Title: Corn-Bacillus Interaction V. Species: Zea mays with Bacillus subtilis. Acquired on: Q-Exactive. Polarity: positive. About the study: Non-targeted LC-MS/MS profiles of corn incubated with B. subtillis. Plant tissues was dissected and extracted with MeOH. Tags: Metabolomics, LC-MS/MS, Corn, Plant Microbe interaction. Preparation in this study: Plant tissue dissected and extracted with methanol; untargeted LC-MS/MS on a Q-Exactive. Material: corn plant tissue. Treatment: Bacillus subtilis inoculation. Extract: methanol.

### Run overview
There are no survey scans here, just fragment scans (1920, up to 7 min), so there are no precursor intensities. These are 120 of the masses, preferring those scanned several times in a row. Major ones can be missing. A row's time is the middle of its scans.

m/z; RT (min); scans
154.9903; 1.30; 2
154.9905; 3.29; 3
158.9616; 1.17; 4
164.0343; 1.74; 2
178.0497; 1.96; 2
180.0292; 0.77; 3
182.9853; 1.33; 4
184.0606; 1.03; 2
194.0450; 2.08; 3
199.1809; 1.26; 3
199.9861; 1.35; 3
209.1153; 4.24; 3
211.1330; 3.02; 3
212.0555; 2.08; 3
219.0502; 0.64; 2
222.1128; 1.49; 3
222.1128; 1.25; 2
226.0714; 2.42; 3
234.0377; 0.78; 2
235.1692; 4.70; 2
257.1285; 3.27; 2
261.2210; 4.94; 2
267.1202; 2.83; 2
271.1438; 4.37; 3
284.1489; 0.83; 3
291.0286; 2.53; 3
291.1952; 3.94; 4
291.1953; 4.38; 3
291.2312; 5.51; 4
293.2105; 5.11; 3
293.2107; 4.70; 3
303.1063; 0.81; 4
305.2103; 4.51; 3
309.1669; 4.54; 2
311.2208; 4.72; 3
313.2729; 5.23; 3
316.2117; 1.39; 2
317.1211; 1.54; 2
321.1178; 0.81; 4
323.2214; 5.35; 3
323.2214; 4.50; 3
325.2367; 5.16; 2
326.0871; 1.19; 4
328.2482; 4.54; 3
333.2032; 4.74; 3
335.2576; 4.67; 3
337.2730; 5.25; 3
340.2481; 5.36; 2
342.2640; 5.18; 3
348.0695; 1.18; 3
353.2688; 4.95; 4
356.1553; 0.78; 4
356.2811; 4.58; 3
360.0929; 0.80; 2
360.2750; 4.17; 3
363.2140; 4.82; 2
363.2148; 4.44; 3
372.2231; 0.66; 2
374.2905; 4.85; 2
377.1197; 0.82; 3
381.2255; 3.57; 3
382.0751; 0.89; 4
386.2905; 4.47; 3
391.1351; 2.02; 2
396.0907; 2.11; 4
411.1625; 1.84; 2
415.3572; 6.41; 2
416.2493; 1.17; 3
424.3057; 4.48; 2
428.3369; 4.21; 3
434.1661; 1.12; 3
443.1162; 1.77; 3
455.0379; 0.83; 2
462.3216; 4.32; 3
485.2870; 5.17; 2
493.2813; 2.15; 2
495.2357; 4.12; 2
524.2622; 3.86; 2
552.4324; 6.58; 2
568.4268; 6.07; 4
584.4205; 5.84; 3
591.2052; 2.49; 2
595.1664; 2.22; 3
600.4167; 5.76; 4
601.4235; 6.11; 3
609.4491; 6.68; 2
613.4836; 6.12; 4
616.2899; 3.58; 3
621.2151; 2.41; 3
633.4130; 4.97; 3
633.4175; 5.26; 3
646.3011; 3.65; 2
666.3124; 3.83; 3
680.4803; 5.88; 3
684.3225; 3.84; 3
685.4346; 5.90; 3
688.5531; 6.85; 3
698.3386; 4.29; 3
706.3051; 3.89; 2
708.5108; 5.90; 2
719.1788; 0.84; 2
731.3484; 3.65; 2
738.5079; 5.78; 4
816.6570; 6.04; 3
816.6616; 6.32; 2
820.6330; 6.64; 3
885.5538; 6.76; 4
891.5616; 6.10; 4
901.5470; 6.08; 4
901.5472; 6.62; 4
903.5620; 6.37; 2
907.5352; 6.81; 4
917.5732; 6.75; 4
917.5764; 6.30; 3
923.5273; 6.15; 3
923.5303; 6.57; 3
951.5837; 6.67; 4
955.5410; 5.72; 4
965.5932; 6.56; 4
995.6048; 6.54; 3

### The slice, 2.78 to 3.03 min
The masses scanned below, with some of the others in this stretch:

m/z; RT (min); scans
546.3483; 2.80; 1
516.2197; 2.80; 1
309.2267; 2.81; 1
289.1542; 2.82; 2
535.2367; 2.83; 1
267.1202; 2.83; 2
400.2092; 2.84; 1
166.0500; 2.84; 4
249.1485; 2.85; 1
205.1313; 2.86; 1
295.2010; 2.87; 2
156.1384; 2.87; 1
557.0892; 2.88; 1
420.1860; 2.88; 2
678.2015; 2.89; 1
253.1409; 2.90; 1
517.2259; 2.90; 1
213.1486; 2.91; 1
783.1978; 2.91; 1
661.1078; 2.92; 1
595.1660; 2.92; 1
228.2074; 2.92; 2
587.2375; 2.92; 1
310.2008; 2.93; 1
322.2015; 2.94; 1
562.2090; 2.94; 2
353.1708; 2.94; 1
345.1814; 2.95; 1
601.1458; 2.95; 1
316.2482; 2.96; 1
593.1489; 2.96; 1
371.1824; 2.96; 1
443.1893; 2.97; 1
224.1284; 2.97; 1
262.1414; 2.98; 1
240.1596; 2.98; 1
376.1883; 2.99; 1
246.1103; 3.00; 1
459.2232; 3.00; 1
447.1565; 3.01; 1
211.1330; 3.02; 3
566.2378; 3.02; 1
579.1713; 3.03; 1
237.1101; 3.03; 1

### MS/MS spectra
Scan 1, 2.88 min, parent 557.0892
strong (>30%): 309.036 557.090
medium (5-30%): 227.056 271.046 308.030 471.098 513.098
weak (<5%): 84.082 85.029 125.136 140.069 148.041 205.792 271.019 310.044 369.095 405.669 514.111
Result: Likely formula C24H22O14 ([M+Na]+, ion C24H22NaO14+). Likely class: Flavonoids.
Ranked candidates for C24H22O14 [M+Na]+: 49% UNII-Y21Y84KXUM, O=C(O)CC(=O)OCC1OC(Oc2c(-c3ccc(O)cc3)oc3cc(O)cc(O)c3c2=O)C(O)C(O)C1O | 13% O=C(O)CC(=O)OC1C(O)C(CO)OC(Oc2c(-c3ccc(O)cc3)oc3cc(O)cc(O)c3c2=O)C1O | 11% O=C(O)CC(=O)OC1C(CO)OC(Oc2c(-c3ccc(O)cc3)oc3cc(O)cc(O)c3c2=O)C(O)C1O | 27% none of these

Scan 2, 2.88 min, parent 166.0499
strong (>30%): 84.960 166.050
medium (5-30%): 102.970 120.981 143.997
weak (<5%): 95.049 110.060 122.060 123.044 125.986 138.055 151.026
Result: Likely calcium adduct ion: CaC2H12N3O3+.

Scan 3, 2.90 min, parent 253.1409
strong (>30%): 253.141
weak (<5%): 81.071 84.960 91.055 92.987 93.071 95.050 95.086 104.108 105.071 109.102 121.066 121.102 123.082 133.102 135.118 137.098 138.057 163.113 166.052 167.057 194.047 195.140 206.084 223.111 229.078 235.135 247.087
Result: Ion formula probably C12H22NaO4+.

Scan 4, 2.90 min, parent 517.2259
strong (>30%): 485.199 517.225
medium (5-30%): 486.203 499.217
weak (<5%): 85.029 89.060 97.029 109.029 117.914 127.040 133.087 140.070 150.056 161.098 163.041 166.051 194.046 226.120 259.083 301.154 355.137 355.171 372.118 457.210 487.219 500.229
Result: Precursor loses H2O to 499.217, CH4O to 485.199, C6H10O5 to 355.171. Likely formula C22H38O12 ([M+Na]+, ion C22H38NaO12+). A better scan would help confirm this.

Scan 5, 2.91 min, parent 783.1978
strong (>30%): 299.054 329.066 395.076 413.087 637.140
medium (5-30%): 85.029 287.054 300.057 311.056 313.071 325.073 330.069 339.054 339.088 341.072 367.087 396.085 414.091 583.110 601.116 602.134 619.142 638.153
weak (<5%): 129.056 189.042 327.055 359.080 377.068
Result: Precursor loses C6H10O4 to 637.140. Likely formula C34H38O21 ([M+H]+, ion C34H39O21+).

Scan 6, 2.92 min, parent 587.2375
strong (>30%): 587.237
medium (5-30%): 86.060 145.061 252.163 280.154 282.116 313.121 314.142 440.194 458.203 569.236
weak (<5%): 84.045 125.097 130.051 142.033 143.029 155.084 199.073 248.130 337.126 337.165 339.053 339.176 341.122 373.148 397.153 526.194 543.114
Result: Fragments with one fitting formula: 125.097 C8H13O+, 86.060 C4H8NO+, 84.045 C4H6NO+. Formula: undetermined. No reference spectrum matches.

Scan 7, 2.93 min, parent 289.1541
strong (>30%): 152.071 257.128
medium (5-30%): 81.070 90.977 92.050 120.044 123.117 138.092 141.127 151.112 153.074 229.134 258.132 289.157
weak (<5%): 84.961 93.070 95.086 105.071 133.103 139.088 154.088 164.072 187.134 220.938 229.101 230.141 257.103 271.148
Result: Precursor loses CH4O to 257.128, C2H4O2 to 229.134. Fragments with one fitting formula: 151.112 C10H15O+, 138.092 C8H12NO+, 123.117 C9H15+, 92.050 C6H6N+, 81.070 C6H9+. Candidate ion formulas, none certain: C16H21N2O3+ 0.42. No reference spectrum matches.

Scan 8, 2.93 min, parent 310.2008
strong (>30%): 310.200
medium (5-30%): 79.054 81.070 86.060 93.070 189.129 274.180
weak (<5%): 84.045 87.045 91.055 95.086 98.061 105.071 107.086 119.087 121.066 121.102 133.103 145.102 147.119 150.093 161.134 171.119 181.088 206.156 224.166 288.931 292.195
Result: Assigned ions: 93.070 C7H9+, 86.060 C4H8NO+. The ion is C17H28NO4+.

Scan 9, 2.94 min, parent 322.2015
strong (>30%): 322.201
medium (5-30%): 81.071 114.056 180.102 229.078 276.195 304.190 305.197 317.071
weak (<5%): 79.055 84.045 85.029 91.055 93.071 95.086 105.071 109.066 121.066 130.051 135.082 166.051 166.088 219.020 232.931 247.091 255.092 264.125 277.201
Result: Fragment formulas: 304.190 C18H26NO3+, 276.195 C17H26NO2+, 180.102 C10H14NO2+, 81.071 C6H9+. The ion is C18H28NO4+.

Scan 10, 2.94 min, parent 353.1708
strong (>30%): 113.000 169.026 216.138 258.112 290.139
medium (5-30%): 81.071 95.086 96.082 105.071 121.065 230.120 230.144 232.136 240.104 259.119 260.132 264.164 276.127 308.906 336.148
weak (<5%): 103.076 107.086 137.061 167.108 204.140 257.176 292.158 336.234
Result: Assigned product ions: 258.112 C15H16NO3+, 216.138 C14H18NO+. Ion formula probably C17H25N2O6+.

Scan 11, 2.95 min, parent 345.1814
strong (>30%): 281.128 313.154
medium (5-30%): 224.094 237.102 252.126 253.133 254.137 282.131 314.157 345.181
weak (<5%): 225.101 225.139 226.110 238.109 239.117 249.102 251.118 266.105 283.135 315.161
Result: Precursor loses CH4O to 313.154. Fragments: 313.154 C18H21N2O3+, 281.128 C17H17N2O2+, 253.133 C16H17N2O+. Likely formula C19H24N2O4 ([M+H]+, ion C19H25N2O4+).

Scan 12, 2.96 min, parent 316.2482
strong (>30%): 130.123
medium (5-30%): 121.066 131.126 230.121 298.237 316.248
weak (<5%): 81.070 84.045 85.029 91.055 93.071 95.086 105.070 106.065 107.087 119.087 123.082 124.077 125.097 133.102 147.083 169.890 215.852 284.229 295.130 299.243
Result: Peaks explained: 298.237 C17H32NO3+, 130.123 C7H16NO+. The ion is C17H34NO4+.

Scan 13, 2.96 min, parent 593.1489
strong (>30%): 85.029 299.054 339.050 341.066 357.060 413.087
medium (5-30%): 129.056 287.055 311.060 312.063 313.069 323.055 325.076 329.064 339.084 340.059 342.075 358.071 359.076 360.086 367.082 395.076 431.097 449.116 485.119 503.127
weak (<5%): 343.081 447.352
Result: Likely formula C27H28O15 ([M+H]+, ion C27H29O15+).

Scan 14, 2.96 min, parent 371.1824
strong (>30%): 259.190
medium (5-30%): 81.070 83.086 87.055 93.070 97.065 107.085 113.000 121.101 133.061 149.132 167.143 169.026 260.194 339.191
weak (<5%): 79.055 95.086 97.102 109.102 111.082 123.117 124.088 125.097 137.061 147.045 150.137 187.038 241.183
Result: Ion formula probably C17H27N2O7+. Another ion of the same compound would help confirm this.

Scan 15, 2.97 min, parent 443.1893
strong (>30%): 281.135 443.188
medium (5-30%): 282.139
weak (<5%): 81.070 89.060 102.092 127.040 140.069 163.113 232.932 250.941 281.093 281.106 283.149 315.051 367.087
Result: Precursor loses C6H10O5 to 281.135. Likely formula C19H32O10 ([M+Na]+, ion C19H32NaO10+).

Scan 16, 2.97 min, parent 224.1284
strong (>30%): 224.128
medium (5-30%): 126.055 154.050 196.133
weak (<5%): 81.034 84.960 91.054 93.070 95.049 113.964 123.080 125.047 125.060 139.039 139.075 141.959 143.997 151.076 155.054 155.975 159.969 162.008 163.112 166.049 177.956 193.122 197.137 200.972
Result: Precursor loses CO to 196.133. Ion formula probably C12H18NO3+.

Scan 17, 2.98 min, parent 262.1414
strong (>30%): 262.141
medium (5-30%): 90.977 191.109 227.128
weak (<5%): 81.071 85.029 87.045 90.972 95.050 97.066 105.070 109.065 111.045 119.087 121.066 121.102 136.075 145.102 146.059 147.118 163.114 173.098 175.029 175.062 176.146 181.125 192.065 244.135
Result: The ion is C13H21NNaO3+. Another ion of the same compound would help confirm this.

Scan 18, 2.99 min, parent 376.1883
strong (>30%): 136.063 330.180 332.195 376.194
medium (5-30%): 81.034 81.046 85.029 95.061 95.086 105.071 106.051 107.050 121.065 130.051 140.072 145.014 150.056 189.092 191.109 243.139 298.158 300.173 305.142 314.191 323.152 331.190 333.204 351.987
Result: Fragments with one fitting formula: 130.051 C5H8NO3+, 105.071 C8H9+, 95.061 C5H7N2+, 85.029 C4H5O2+, 81.046 C4H5N2+. Candidate ion formulas, none certain: C19H26N3O5+ 0.22. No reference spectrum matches.

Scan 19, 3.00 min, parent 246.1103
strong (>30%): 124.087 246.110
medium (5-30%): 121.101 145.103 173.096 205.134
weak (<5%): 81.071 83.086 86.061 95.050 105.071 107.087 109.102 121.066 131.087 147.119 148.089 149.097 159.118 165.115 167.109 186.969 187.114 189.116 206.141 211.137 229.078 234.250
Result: Ion formula probably C12H17NNaO3+. Another ion of the same compound would help confirm this.

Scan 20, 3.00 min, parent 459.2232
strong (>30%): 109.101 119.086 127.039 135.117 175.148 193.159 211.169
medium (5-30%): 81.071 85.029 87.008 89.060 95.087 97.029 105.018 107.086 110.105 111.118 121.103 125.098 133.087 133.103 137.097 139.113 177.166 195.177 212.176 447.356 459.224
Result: Precursor loses C12H20O10 to 135.117. Tentatively CC1=CC(=O)CC(C)(C)C1CCC(C)OC1OC(COC(=O)CC(=O)O)C(O)C(O)C1O or a related isomer (C22H34O10, [M+H]+).

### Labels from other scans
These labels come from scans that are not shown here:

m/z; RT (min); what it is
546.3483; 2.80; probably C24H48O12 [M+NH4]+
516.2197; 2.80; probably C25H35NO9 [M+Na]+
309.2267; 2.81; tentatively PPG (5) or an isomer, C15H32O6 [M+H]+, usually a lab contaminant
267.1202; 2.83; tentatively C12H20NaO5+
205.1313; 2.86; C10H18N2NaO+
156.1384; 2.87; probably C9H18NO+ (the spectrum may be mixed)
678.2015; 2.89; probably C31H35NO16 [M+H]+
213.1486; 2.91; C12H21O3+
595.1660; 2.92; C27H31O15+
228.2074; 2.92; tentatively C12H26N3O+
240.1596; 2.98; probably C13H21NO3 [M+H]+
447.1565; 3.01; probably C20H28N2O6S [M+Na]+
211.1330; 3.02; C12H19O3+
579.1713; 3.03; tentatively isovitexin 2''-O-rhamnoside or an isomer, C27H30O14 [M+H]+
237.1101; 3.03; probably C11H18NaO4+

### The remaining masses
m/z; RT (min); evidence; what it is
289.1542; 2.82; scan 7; no label
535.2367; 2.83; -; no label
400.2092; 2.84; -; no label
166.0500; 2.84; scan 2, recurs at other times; probably a calcium adduct ion (perhaps background, or a peak's tail)
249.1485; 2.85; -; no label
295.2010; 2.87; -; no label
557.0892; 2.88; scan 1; probably C24H22O14 [M+Na]+
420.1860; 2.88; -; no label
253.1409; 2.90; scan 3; tentatively C12H22NaO4+
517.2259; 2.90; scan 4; probably C22H38O12 [M+Na]+
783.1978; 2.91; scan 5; probably C34H38O21 [M+H]+
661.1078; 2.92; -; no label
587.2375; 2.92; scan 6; no label
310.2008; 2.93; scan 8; C17H28NO4+
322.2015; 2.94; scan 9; C18H28NO4+
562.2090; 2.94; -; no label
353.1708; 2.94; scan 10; tentatively C17H25N2O6+
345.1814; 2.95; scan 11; probably C19H24N2O4 [M+H]+
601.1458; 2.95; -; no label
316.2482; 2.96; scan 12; C17H34NO4+
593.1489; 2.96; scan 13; probably C27H28O15 [M+H]+
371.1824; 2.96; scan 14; tentatively C17H27N2O7+
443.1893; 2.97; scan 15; probably C19H32O10 [M+Na]+
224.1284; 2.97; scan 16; tentatively C12H18NO3+
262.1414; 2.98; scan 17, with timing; probably [M+Na]+ of the molecule that gives 240.1596 (C13H21NO3)
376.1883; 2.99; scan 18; no label
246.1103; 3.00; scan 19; tentatively C12H17NNaO3+
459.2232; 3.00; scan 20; tentatively CC1=CC(=O)CC(C)(C)C1CCC(C)OC1OC(COC(=O)CC(=O)O)C(O)C(O)C1O or an isomer, C22H34O10 [M+H]+
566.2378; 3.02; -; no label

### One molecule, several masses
- At 2.98 min, 2 masses probably come from one molecule, C13H21NO3: 240.1596 [M+H]+ and 262.1414 [M+Na]+.